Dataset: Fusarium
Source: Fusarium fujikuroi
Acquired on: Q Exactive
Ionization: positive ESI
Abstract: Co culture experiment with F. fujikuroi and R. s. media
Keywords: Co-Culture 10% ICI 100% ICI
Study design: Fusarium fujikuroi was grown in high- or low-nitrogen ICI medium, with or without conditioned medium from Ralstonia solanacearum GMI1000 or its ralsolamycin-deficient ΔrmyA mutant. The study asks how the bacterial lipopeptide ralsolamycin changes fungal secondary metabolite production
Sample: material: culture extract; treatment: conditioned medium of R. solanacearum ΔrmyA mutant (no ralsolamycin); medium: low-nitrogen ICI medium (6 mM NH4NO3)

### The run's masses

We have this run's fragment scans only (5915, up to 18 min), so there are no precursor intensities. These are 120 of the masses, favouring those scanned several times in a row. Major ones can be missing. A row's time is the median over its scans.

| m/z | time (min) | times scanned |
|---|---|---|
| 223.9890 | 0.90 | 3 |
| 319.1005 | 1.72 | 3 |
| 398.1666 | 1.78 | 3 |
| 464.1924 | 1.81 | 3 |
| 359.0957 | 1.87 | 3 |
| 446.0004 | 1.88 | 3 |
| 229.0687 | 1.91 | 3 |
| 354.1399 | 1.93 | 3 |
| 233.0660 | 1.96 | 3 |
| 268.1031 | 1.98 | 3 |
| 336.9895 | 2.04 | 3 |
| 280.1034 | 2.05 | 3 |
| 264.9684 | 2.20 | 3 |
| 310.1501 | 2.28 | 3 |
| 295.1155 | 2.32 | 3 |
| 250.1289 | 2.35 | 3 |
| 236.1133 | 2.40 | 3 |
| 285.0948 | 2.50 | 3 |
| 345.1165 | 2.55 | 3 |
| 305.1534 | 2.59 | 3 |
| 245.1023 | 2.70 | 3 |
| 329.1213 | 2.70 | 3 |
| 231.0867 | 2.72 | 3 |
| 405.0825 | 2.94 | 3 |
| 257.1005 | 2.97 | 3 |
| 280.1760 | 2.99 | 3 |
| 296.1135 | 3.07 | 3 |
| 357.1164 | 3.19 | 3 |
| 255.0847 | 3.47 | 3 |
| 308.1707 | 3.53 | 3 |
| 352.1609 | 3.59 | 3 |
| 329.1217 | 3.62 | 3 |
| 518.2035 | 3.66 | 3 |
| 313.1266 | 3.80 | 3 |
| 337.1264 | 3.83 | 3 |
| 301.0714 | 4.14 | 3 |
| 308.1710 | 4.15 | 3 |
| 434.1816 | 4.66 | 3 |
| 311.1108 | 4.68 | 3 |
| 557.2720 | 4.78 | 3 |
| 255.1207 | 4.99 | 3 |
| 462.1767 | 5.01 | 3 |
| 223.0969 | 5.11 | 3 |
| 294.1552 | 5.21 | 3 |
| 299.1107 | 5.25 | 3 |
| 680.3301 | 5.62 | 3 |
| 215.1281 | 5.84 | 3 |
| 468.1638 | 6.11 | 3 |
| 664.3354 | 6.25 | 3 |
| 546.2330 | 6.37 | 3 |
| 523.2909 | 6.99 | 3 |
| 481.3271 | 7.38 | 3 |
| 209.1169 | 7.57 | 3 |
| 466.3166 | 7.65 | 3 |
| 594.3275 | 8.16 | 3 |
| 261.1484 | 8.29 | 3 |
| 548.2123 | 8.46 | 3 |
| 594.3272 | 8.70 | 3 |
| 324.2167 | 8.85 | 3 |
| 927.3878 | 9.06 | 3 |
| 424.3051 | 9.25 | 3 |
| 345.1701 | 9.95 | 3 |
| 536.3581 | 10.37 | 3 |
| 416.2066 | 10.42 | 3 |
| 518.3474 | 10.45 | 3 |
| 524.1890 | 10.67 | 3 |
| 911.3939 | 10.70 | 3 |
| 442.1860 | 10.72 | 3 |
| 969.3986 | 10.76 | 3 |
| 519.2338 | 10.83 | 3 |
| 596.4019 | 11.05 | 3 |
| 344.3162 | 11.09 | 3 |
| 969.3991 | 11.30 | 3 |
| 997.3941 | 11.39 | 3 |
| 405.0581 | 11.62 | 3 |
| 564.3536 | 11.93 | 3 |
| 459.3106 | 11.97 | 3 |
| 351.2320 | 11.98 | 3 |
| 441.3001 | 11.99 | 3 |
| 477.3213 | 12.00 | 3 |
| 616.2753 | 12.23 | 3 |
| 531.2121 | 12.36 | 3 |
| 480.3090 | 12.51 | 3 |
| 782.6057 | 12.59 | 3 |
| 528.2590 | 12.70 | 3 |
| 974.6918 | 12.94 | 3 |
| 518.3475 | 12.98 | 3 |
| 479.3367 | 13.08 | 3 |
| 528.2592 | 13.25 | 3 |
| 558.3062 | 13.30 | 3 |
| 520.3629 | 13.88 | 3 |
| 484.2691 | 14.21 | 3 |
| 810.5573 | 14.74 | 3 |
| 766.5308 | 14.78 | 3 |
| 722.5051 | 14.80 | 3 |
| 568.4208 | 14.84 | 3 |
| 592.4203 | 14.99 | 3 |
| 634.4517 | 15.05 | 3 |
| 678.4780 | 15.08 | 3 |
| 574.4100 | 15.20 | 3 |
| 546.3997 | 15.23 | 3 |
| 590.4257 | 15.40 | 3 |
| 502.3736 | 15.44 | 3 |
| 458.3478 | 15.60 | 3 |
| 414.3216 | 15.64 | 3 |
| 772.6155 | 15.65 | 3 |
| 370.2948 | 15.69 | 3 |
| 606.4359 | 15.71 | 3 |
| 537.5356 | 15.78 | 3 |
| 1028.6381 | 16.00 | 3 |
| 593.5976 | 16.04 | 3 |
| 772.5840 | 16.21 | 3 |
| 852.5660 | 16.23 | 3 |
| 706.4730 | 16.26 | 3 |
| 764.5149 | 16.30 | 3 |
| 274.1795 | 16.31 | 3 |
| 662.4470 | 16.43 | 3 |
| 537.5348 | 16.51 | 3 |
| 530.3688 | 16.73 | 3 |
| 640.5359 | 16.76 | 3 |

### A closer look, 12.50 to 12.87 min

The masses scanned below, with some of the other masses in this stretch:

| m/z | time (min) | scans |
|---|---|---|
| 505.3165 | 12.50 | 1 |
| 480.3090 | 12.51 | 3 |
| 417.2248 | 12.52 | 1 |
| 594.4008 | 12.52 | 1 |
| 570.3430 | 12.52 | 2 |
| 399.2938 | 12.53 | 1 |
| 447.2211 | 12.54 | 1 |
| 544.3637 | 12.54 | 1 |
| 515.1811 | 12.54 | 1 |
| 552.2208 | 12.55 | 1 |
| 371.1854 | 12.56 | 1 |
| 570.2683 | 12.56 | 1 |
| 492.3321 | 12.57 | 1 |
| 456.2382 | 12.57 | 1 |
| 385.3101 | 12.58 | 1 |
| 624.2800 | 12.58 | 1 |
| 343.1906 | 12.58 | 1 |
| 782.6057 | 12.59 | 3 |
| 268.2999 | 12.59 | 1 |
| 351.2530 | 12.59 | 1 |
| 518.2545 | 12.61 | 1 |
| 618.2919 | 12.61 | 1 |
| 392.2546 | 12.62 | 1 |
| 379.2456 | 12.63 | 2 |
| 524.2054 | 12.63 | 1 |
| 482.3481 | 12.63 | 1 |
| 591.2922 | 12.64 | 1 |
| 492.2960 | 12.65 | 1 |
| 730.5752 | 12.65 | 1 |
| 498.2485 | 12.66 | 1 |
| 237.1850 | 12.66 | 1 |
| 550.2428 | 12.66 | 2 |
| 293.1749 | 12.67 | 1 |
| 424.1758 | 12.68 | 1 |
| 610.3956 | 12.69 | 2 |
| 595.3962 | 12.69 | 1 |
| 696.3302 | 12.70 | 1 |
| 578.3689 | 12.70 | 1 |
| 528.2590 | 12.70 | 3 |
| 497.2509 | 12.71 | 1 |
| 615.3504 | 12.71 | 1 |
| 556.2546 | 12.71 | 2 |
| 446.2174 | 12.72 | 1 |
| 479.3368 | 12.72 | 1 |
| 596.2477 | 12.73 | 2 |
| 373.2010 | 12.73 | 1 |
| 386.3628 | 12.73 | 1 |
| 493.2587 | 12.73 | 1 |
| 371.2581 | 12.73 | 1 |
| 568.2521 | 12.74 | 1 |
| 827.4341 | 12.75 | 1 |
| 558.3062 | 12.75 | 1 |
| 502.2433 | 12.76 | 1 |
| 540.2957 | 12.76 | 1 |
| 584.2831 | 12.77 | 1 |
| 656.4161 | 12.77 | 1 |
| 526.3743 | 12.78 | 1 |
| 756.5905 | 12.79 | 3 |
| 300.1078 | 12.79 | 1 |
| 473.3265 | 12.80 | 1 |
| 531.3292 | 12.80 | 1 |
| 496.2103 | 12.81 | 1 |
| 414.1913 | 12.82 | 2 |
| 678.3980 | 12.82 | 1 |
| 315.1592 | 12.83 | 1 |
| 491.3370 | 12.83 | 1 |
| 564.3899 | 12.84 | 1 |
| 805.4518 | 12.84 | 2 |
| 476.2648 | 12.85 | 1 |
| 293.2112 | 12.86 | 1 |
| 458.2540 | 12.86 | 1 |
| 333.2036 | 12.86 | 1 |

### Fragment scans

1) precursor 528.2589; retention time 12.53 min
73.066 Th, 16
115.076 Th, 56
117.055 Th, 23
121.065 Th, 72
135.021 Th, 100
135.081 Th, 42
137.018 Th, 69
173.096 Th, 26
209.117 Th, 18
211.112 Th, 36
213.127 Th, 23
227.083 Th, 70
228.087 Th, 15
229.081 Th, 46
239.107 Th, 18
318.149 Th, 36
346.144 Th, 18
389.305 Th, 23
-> Best ion formula, uncertain: C29H38NO8+. Another ion of the same compound would help confirm this. Estimated probability 0.66.
Assigned peaks: m/z 318.149 C21H20NO2+; m/z 239.107 C16H15O2+; m/z 213.127 C15H17O+; m/z 211.112 C15H15O+; m/z 173.096 C12H13O+; m/z 135.081 C9H11O+; m/z 121.065 C8H9O+; m/z 117.055 C5H9O3+; m/z 115.076 C6H11O2+; m/z 73.066 C4H9O+

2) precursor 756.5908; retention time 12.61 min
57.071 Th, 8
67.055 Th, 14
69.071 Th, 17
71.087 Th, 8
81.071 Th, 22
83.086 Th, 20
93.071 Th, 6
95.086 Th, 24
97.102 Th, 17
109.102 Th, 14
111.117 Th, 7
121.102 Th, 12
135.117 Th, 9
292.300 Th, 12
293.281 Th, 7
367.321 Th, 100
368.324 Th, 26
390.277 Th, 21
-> Ion C43H83NO7P+, likely [M+H]+ of C43H82NO7P; structure open. Estimated probability 0.98.
Assigned peaks: m/z 390.277 C20H41NO4P+; m/z 367.321 C23H43O3+; m/z 292.300 C20H38N+; m/z 135.117 C10H15+; m/z 121.102 C9H13+; m/z 111.117 C8H15+; m/z 109.102 C8H13+; m/z 97.102 C7H13+; m/z 95.086 C7H11+; m/z 93.071 C7H9+; m/z 83.086 C6H11+; m/z 81.071 C6H9+; m/z 71.087 C5H11+; m/z 69.071 C5H9+; m/z 67.055 C5H7+; m/z 57.071 C4H9+

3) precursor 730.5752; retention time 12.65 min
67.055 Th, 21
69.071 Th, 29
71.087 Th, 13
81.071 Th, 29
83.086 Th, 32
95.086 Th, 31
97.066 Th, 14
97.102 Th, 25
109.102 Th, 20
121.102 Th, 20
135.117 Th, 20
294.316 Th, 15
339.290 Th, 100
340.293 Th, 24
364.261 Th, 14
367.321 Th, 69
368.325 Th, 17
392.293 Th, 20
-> The ion is C41H81NO7P+. Estimated probability 1.00. Likely class: Glycerophospholipids.
Assigned peaks: m/z 392.293 C20H43NO4P+; m/z 367.321 C23H43O3+; m/z 364.261 C18H39NO4P+; m/z 339.290 C21H39O3+; m/z 294.316 C20H40N+; m/z 135.117 C10H15+; m/z 121.102 C9H13+; m/z 109.102 C8H13+; m/z 97.102 C7H13+; m/z 97.066 C6H9O+; m/z 95.086 C7H11+; m/z 83.086 C6H11+; m/z 81.071 C6H9+; m/z 71.087 C5H11+; m/z 69.071 C5H9+; m/z 67.055 C5H7+

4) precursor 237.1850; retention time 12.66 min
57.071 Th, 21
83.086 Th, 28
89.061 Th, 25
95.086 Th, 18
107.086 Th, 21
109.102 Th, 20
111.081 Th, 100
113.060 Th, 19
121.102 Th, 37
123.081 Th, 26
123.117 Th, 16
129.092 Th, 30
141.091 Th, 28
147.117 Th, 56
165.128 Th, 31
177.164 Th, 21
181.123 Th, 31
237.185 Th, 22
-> The ion is C15H25O2+. Estimated probability 1.00.
Assigned peaks: m/z 237.185 precursor; m/z 181.123 C11H17O2+ (C4H8 lost); m/z 177.164 C13H21+ (C2H4O2 lost); m/z 165.128 C11H17O+ (C4H8O lost); m/z 147.117 C11H15+ (C4H10O2 lost); m/z 141.091 C8H13O2+ (C7H12 lost); m/z 129.092 C7H13O2+; m/z 123.117 C9H15+; m/z 123.081 C8H11O+; m/z 121.102 C9H13+; m/z 113.060 C6H9O2+; m/z 111.081 C7H11O+; m/z 109.102 C8H13+; m/z 107.086 C8H11+; m/z 95.086 C7H11+; m/z 83.086 C6H11+; m/z 57.071 C4H9+

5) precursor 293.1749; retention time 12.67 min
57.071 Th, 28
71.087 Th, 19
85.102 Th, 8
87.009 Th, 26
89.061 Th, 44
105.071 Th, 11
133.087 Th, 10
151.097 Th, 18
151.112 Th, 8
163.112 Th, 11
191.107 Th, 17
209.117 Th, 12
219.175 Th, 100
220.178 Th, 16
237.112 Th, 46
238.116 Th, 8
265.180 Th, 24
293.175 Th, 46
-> The ion is C17H25O4+. Estimated probability 0.99.
Assigned peaks: m/z 293.175 precursor; m/z 265.180 C16H25O3+ (CO lost); m/z 237.112 C13H17O4+ (C4H8 lost); m/z 219.175 C15H23O+ (C2H2O3 lost); m/z 209.117 C12H17O3+ (C5H8O lost); m/z 191.107 C12H15O2+; m/z 163.112 C11H15O+; m/z 151.112 C10H15O+; m/z 151.097 C6H15O4+; m/z 105.071 C8H9+; m/z 87.009 C3H3O3+; m/z 85.102 C6H13+; m/z 71.087 C5H11+; m/z 57.071 C4H9+

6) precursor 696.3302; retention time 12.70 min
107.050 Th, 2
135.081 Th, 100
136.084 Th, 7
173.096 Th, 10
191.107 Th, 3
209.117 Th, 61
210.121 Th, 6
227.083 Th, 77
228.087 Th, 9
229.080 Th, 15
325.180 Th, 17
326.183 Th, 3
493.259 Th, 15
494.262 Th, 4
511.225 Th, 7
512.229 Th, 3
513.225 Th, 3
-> Ion C39H51ClNO8+, likely [M+NH4]+ of C39H47ClO8; structure open. Estimated probability 0.90. Likely class: Benzene and substituted derivatives.
Assigned peaks: m/z 511.225 C30H36ClO5+; m/z 227.083 C12H16ClO2+; m/z 209.117 C12H17O3+; m/z 173.096 C12H13O+; m/z 135.081 C9H11O+
Ranked candidates for C39H47ClO8 [M+NH4]+: CC(C)(c1ccc(OCC(O)CO)cc1)c1ccc(OCC(O)COc2ccc(C(C)(C)c3ccc(OCC(O)CCl)cc3)cc2)cc1 (in silico) (21%); none of these (79%)

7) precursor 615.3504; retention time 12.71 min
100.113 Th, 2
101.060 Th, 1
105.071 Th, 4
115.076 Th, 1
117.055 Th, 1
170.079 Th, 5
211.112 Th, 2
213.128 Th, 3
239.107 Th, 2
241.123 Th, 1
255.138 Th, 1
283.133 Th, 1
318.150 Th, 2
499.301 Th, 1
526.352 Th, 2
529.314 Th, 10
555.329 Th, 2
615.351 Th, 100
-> Fragments with one fitting formula: 117.055 C5H9O3+, 115.076 C6H11O2+, 105.071 C8H9+, 101.060 C5H9O2+, 100.113 C6H14N+.

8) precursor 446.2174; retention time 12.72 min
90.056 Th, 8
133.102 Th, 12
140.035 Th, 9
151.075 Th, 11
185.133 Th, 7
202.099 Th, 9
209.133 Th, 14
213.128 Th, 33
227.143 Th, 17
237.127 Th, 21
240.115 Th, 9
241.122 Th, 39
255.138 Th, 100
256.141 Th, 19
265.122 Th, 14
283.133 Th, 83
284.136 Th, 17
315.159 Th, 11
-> The ion is C24H32NO7+. Estimated probability 0.96.
Assigned peaks: m/z 315.159 C19H23O4+; m/z 283.133 C18H19O3+; m/z 265.122 C18H17O2+; m/z 255.138 C17H19O2+; m/z 241.122 C16H17O2+; m/z 237.127 C17H17O+; m/z 227.143 C16H19O+; m/z 213.128 C15H17O+; m/z 209.133 C16H17+; m/z 185.133 C14H17+; m/z 151.075 C9H11O2+; m/z 140.035 C6H6NO3+; m/z 133.102 C10H13+; m/z 90.056 C3H8NO2+

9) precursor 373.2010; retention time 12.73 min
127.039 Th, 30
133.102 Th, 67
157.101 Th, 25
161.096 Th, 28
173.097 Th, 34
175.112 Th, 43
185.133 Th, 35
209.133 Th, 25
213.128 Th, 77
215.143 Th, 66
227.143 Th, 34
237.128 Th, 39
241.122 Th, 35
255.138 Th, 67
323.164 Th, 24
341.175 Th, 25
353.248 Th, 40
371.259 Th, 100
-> Best ion formula, uncertain: C22H29O5+. Estimated probability 0.86.
Assigned peaks: m/z 341.175 C21H25O4+ (CH4O lost); m/z 323.164 C21H23O3+; m/z 255.138 C17H19O2+; m/z 241.122 C16H17O2+; m/z 237.128 C17H17O+; m/z 227.143 C16H19O+; m/z 215.143 C15H19O+; m/z 213.128 C15H17O+; m/z 209.133 C16H17+; m/z 185.133 C14H17+; m/z 175.112 C12H15O+; m/z 173.097 C12H13O+; m/z 161.096 C11H13O+; m/z 157.101 C12H13+; m/z 133.102 C10H13+; m/z 127.039 C6H7O3+

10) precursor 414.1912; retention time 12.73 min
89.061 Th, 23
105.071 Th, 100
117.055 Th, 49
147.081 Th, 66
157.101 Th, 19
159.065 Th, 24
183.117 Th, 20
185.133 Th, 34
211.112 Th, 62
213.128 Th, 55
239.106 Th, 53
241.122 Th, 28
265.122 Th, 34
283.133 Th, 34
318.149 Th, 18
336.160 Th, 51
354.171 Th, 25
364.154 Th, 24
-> Ion C23H28NO6+, likely [M+H]+ of C23H27NO6; structure open. Estimated probability 0.94.
Assigned peaks: m/z 364.154 C22H22NO4+; m/z 354.171 C21H24NO4+ (C2H4O2 lost); m/z 336.160 C21H22NO3+ (C2H6O3 lost); m/z 318.149 C21H20NO2+; m/z 283.133 C18H19O3+; m/z 265.122 C18H17O2+; m/z 213.128 C15H17O+; m/z 211.112 C15H15O+; m/z 185.133 C14H17+; m/z 183.117 C14H15+; m/z 159.065 C7H11O4+; m/z 157.101 C12H13+; m/z 147.081 C10H11O+; m/z 117.055 C5H9O3+; m/z 105.071 C8H9+

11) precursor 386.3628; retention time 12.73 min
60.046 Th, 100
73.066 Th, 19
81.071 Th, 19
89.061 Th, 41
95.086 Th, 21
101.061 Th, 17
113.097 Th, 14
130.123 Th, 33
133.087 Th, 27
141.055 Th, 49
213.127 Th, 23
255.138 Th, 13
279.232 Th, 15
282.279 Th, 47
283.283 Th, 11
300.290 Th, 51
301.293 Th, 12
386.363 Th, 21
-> Probably Cer 23:0;O2, C23H47NO3, as [M+H]+. Estimated probability 0.76.
Assigned peaks: m/z 386.363 precursor; m/z 300.290 C18H38NO2+ (C5H10O lost); m/z 282.279 C18H36NO+; m/z 130.123 C7H16NO+; m/z 113.097 C7H13O+; m/z 101.061 C5H9O2+; m/z 95.086 C7H11+; m/z 81.071 C6H9+; m/z 73.066 C4H9O+; m/z 60.046 C2H6NO+

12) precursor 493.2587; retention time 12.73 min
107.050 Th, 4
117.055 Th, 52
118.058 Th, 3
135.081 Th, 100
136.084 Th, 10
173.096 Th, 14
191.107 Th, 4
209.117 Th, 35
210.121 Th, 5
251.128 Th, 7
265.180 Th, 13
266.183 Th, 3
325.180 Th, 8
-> Ion C30H37O6+, likely [M+H]+ of C30H36O6; structure open. Estimated probability 0.88.
Assigned peaks: m/z 325.180 C21H25O3+; m/z 265.180 C16H25O3+; m/z 251.128 C14H19O4+; m/z 209.117 C12H17O3+; m/z 191.107 C12H15O2+; m/z 173.096 C12H13O+; m/z 135.081 C9H11O+; m/z 117.055 C5H9O3+
Ranked candidates for C30H36O6 [M+H]+: C=C(C)c1ccc(OCC(O)COc2ccc(C(C)(C)c3ccc(OCC(O)CO)cc3)cc2)cc1 (in silico) (18%); none of these (82%)

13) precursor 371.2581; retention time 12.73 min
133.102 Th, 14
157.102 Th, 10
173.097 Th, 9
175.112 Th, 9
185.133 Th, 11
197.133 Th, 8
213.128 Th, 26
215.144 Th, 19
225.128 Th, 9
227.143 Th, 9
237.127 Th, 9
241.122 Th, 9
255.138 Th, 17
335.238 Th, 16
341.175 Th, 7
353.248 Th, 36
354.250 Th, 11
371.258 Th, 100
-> The ion is C24H35O3+. Possibly formed in the source. Estimated probability 0.99.
Assigned peaks: m/z 371.258 precursor; m/z 353.248 C24H33O2+ (H2O lost); m/z 335.238 C24H31O+ (2 H2O lost); m/z 255.138 C17H19O2+; m/z 227.143 C16H19O+; m/z 225.128 C16H17O+; m/z 215.144 C15H19O+; m/z 213.128 C15H17O+; m/z 197.133 C15H17+; m/z 185.133 C14H17+; m/z 175.112 C12H15O+; m/z 173.097 C12H13O+; m/z 157.102 C12H13+; m/z 133.102 C10H13+

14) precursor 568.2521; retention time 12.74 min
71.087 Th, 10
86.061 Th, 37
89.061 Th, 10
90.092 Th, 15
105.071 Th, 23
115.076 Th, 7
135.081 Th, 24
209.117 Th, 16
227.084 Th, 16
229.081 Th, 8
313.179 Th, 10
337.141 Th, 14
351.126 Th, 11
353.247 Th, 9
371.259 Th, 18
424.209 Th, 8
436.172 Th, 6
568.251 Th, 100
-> Best ion formula, uncertain: C29H39NNaO9+. Another ion of the same compound would help confirm this. Estimated probability 0.66.
Assigned peaks: m/z 568.251 precursor; m/z 436.172 C20H29NaO9+•; m/z 353.247 C22H34NaO2+; m/z 337.141 C19H22NaO4+; m/z 313.179 C18H26NaO3+; m/z 209.117 C12H17O3+; m/z 135.081 C9H11O+; m/z 115.076 C6H11O2+; m/z 105.071 C8H9+; m/z 90.092 C4H12NO+; m/z 89.061 C4H9O2+; m/z 86.061 C4H8NO+; m/z 71.087 C5H11+

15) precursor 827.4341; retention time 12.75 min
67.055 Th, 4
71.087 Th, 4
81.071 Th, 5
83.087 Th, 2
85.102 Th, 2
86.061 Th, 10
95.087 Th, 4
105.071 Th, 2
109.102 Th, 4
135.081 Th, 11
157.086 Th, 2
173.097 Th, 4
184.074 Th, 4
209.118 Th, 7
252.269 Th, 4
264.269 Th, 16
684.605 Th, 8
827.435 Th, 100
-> Fragments with one fitting formula: 135.081 C9H11O+, 109.102 C8H13+, 105.071 C8H9+, 86.061 C4H8NO+, 85.102 C6H13+, 81.071 C6H9+, 67.055 C5H7+.

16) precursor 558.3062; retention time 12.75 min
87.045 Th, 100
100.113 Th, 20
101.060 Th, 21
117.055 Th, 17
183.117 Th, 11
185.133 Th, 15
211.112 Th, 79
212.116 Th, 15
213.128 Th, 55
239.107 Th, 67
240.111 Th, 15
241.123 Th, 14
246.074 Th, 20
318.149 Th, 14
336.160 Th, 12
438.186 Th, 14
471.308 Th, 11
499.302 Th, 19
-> Best ion formula, uncertain: C31H44NO8+. Estimated probability 0.61.
Assigned peaks: m/z 336.160 C21H22NO3+; m/z 246.074 C10H14O7+•; m/z 241.123 C16H17O2+; m/z 239.107 C16H15O2+; m/z 213.128 C15H17O+; m/z 211.112 C15H15O+; m/z 185.133 C14H17+; m/z 183.117 C14H15+; m/z 117.055 C5H9O3+; m/z 101.060 C5H9O2+; m/z 100.113 C6H14N+; m/z 87.045 C4H7O2+

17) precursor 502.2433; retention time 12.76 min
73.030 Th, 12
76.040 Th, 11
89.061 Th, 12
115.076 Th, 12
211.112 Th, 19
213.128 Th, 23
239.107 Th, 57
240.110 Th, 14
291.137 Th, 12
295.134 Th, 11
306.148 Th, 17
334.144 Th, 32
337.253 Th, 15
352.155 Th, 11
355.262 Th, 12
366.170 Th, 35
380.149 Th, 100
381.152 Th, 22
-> Fragments with one fitting formula: 115.076 C6H11O2+, 89.061 C4H9O2+.

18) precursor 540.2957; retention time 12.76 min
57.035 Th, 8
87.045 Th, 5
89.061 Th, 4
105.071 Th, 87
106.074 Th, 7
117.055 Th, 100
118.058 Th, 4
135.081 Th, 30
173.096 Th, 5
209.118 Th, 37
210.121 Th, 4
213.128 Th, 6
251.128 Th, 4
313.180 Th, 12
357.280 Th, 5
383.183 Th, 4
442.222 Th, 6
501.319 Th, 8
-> Best ion formula, uncertain: C31H42NO7+. Estimated probability 0.59.
Assigned peaks: m/z 357.280 C24H37O2+; m/z 313.180 C20H25O3+; m/z 251.128 C14H19O4+; m/z 213.128 C15H17O+; m/z 209.118 C12H17O3+; m/z 173.096 C12H13O+; m/z 135.081 C9H11O+; m/z 117.055 C5H9O3+; m/z 105.071 C8H9+; m/z 87.045 C4H7O2+; m/z 57.035 C3H5O+

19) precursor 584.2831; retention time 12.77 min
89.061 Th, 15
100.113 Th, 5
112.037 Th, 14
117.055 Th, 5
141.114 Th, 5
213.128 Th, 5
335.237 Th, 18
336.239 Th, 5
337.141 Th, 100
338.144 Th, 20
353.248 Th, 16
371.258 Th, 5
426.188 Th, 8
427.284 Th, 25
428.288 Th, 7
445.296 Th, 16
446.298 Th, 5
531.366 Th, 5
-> Fragments with one fitting formula: 117.055 C5H9O3+, 100.113 C6H14N+, 89.061 C4H9O2+.

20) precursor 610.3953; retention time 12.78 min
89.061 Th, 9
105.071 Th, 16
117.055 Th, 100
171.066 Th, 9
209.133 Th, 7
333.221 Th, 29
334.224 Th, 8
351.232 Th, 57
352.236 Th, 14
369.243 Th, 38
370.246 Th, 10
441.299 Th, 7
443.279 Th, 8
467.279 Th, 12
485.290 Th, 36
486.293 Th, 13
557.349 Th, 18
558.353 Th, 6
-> Fragments with one fitting formula: 117.055 C5H9O3+, 105.071 C8H9+, 89.061 C4H9O2+.

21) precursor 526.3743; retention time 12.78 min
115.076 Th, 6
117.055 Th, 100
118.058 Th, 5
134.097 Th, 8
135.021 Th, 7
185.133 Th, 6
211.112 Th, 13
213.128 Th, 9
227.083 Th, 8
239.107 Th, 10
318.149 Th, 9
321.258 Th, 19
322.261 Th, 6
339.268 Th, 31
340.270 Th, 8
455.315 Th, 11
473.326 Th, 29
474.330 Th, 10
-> Ion C29H52NO7+, likely [M+NH4]+ of C29H48O7; structure open. Estimated probability 0.94. Likely class: Steroids and steroid derivatives.
Assigned peaks: m/z 473.326 C29H45O5+ (2 H2O + NH3 lost); m/z 239.107 C16H15O2+; m/z 213.128 C15H17O+; m/z 211.112 C15H15O+; m/z 185.133 C14H17+; m/z 117.055 C5H9O3+; m/z 115.076 C6H11O2+

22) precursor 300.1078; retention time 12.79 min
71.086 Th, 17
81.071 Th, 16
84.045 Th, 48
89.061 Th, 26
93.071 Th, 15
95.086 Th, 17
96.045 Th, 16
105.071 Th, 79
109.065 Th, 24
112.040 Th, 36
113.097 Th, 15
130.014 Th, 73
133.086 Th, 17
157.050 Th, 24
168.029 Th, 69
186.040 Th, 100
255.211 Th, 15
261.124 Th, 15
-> Best ion formula, uncertain: C13H18NO7+. Estimated probability 0.65.
Assigned peaks: m/z 186.040 C7H8NO5+; m/z 168.029 C7H6NO4+; m/z 157.050 C7H9O4+; m/z 133.086 C6H13O3+; m/z 130.014 C4H4NO4+; m/z 113.097 C7H13O+; m/z 112.040 C5H6NO2+; m/z 109.065 C7H9O+; m/z 105.071 C8H9+; m/z 96.045 C5H6NO+; m/z 95.086 C7H11+; m/z 93.071 C7H9+; m/z 89.061 C4H9O2+; m/z 84.045 C4H6NO+; m/z 81.071 C6H9+; m/z 71.086 C5H11+

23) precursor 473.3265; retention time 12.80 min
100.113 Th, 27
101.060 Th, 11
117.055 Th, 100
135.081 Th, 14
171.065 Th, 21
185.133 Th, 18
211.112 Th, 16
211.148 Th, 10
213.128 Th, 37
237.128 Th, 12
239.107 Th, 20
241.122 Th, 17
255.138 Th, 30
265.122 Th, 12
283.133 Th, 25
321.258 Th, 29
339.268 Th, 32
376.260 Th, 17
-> Appears at about the same time as scan 21, and together they fit one molecule, C29H48O7, as [M+NH4]+ there and [M+H-2H2O]+ here. Going by this scan only: Fragments with one fitting formula: 135.081 C9H11O+, 117.055 C5H9O3+, 101.060 C5H9O2+, 100.113 C6H14N+.

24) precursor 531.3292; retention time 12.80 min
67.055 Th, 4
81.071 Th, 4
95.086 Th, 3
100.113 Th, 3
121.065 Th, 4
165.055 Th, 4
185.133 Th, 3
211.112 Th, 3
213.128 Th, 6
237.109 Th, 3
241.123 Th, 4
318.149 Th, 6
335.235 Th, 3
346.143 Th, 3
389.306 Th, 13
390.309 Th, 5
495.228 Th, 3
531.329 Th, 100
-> Elutes with scan 21, and together they fit one molecule, C29H48O7, as [M+NH4]+ there and [M+Na]+ here. The ion is then C29H48NaO7+.
Assigned peaks: m/z 531.329 precursor; m/z 335.235 C22H32NaO+; m/z 241.123 C16H17O2+; m/z 213.128 C15H17O+; m/z 211.112 C15H15O+; m/z 185.133 C14H17+; m/z 165.055 C9H9O3+; m/z 121.065 C8H9O+; m/z 95.086 C7H11+; m/z 81.071 C6H9+; m/z 67.055 C5H7+

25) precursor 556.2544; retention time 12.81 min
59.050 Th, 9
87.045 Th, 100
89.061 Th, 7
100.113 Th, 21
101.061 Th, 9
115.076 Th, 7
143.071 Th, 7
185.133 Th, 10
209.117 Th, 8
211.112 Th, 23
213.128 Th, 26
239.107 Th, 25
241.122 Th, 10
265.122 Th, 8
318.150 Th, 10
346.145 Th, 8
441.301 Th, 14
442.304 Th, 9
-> Best ion formula, uncertain: C30H38NO9+. Another ion of the same compound would help confirm this. Estimated probability 0.75.
Assigned peaks: m/z 346.145 C22H20NO3+; m/z 318.150 C21H20NO2+; m/z 265.122 C18H17O2+; m/z 239.107 C16H15O2+; m/z 213.128 C15H17O+; m/z 211.112 C15H15O+; m/z 185.133 C14H17+; m/z 143.071 C7H11O3+; m/z 115.076 C6H11O2+; m/z 101.061 C5H9O2+; m/z 100.113 C6H14N+; m/z 89.061 C4H9O2+; m/z 87.045 C4H7O2+; m/z 59.050 C3H7O+

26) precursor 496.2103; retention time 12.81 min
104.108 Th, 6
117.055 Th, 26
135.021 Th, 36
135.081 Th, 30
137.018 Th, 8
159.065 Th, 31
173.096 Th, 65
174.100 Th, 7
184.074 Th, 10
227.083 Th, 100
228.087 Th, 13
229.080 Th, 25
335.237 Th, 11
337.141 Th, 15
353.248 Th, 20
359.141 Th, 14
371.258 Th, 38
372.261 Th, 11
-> Tentatively CC(=O)OCC(COc1ccc(C(C)(C)c2ccc(OCC(O)CCl)cc2)cc1)OC(C)=O or a related isomer (C25H31ClO7, [M+NH4]+). Estimated probability 0.52.
Assigned peaks: m/z 371.258 C24H35O3+; m/z 359.141 C21H24ClO3+; m/z 353.248 C24H33O2+; m/z 337.141 C15H26ClO6+; m/z 335.237 C24H31O+; m/z 227.083 C12H16ClO2+; m/z 173.096 C12H13O+; m/z 159.065 C7H11O4+; m/z 135.081 C9H11O+; m/z 135.021 C5H8ClO2+; m/z 117.055 C5H9O3+
Ranked candidates for C25H31ClO7 [M+NH4]+: CC(=O)OCC(COc1ccc(C(C)(C)c2ccc(OCC(O)CCl)cc2)cc1)OC(C)=O (39%); CC(=O)OCC(O)COc1ccc(C(C)(C)c2ccc(OCC(CCl)OC(C)=O)cc2)cc1 (in silico) (3%); none of these (58%)

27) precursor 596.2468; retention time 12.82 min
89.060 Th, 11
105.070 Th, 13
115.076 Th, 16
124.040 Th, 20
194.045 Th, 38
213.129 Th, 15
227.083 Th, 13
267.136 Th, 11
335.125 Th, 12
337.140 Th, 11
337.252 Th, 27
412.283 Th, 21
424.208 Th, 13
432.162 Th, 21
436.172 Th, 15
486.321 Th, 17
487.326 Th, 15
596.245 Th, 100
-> Fragments with one fitting formula: 124.040 C6H6NO2+, 115.076 C6H11O2+, 105.070 C8H9+, 89.060 C4H9O2+.

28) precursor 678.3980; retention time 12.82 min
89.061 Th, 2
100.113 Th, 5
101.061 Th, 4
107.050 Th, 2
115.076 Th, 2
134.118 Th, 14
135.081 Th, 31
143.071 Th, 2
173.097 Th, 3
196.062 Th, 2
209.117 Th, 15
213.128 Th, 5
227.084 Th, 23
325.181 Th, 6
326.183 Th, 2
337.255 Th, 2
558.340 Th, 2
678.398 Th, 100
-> Tentative formulas, best first: C33H61NO11P+, score 0.31. Fragments with one fitting formula: 143.071 C7H11O3+, 135.081 C9H11O+, 134.118 C6H16NO2+, 115.076 C6H11O2+, 107.050 C7H7O+, 101.061 C5H9O2+, 100.113 C6H14N+, 89.061 C4H9O2+.

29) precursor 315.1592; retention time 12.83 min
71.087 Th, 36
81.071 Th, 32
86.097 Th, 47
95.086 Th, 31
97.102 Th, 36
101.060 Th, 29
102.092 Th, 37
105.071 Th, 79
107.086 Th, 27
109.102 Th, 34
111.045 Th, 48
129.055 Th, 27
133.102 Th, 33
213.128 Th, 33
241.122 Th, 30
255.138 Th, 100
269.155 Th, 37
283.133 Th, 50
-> Losses from the precursor: CH2O2 to 269.155, C2H4O2 to 255.138. Fragments with one fitting formula: 133.102 C10H13+, 129.055 C6H9O3+, 111.045 C6H7O2+, 109.102 C8H13+, 107.086 C8H11+, 105.071 C8H9+, 102.092 C5H12NO+, 101.060 C5H9O2+, 97.102 C7H13+, 95.086 C7H11+, 86.097 C5H12N+, 81.071 C6H9+.

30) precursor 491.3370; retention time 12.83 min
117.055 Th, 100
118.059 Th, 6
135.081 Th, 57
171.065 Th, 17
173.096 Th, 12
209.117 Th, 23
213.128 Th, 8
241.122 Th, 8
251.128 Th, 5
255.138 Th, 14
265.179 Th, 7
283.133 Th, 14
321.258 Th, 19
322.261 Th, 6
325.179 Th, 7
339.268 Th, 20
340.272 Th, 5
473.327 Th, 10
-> Appears at about the same time as scan 21, and the two masses fit one molecule, C29H48O7, as [M+NH4]+ there and [M+H-H2O]+ here. Without that clue: Fragments with one fitting formula: 135.081 C9H11O+, 117.055 C5H9O3+.

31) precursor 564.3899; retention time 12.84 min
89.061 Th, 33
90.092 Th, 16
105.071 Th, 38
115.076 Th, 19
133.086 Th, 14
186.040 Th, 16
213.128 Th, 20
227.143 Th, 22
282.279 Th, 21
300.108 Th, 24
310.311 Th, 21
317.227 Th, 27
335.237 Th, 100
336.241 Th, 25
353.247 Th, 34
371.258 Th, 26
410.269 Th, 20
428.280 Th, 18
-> Fragments with one fitting formula: 133.086 C6H13O3+, 115.076 C6H11O2+, 105.071 C8H9+, 90.092 C4H12NO+, 89.061 C4H9O2+.

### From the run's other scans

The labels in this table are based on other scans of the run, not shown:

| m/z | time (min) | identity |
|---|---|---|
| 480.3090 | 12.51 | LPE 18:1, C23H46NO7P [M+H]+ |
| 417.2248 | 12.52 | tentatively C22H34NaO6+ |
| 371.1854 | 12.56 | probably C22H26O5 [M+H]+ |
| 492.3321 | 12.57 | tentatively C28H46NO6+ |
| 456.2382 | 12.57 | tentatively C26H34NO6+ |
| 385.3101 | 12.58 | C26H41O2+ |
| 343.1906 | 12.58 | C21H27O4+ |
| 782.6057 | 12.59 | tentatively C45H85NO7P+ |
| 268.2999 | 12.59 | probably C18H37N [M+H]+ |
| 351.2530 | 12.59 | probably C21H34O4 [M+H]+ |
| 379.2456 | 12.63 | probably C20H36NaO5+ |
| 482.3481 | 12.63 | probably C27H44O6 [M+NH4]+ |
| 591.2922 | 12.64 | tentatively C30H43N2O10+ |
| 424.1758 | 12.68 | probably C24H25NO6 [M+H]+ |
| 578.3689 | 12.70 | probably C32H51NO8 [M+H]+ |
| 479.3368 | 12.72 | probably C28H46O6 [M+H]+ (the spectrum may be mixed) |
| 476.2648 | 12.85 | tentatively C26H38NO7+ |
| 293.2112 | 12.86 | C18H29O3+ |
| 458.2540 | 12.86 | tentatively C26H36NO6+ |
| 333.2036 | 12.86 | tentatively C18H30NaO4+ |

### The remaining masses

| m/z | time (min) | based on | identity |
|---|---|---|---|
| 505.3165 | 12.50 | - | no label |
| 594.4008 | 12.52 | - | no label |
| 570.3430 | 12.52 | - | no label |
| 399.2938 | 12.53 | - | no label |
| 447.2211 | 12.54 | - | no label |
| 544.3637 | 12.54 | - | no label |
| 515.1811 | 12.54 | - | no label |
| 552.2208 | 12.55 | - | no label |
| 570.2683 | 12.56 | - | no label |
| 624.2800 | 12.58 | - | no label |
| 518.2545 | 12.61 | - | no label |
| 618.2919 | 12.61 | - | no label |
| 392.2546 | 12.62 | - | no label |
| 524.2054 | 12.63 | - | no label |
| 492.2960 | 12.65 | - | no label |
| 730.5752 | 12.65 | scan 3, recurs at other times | C41H81NO7P+ (perhaps background, or a peak's tail) |
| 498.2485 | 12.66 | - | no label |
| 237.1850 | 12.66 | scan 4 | C15H25O2+ |
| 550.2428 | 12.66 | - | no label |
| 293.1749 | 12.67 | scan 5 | C17H25O4+ |
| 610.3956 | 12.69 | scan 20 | no label |
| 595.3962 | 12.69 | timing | probably [M+NH4]+ of the molecule that gives 578.3689 (C32H51NO8) |
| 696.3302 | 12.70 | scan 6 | probably C39H47ClO8 [M+NH4]+ |
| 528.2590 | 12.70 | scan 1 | tentatively C29H38NO8+ |
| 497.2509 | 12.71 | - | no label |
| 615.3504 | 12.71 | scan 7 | no label |
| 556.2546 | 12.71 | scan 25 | tentatively C30H38NO9+ |
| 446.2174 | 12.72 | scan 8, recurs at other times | C24H32NO7+ (perhaps background, or a peak's tail) |
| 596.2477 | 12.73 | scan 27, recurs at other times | no label (perhaps background, or a peak's tail) |
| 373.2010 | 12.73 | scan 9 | tentatively C22H29O5+ |
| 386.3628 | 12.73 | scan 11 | likely Cer 23:0;O2, C23H47NO3 [M+H]+ |
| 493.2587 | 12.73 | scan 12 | probably C30H36O6 [M+H]+ |
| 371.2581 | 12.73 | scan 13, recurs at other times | C24H35O3+ (perhaps background, or a peak's tail) |
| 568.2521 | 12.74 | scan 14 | tentatively C29H39NNaO9+ |
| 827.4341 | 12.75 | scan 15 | no label |
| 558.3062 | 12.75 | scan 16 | tentatively C31H44NO8+ |
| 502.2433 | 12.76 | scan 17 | no label |
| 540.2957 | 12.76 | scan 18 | tentatively C31H42NO7+ |
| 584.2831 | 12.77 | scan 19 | no label |
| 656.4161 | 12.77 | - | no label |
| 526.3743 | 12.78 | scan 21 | probably C29H48O7 [M+NH4]+ |
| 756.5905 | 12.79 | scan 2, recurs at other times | probably C43H82NO7P [M+H]+ (perhaps background, or a peak's tail) |
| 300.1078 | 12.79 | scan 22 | tentatively C13H18NO7+ |
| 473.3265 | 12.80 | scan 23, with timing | probably [M+H-2H2O]+ of the molecule that gives 526.3743 (C29H48O7) |
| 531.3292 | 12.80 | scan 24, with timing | probably [M+Na]+ of the molecule that gives 526.3743 (C29H48O7) |
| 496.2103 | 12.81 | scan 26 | tentatively CC(=O)OCC(COc1ccc(C(C)(C)c2ccc(OCC(O)CCl)cc2)cc1)OC(C)=O or an isomer, C25H31ClO7 [M+NH4]+ |
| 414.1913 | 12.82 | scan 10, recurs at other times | probably C23H27NO6 [M+H]+ (perhaps background, or a peak's tail) |
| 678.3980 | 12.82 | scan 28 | no label |
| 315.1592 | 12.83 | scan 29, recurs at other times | no label (perhaps background, or a peak's tail) |
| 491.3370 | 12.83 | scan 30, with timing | probably [M+H-H2O]+ of the molecule that gives 526.3743 (C29H48O7) |
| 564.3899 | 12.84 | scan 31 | no label |
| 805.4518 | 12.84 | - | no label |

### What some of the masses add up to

- At 12.70 min, 2 masses probably come from one molecule, C32H51NO8: 578.3689 [M+H]+ and 595.3962 [M+NH4]+.
- At 12.78 min, 4 masses probably come from one molecule, C29H48O7: 526.3743 [M+NH4]+, 531.3292 [M+Na]+, 491.3370 [M+H-H2O]+ and 473.3265 [M+H-2H2O]+.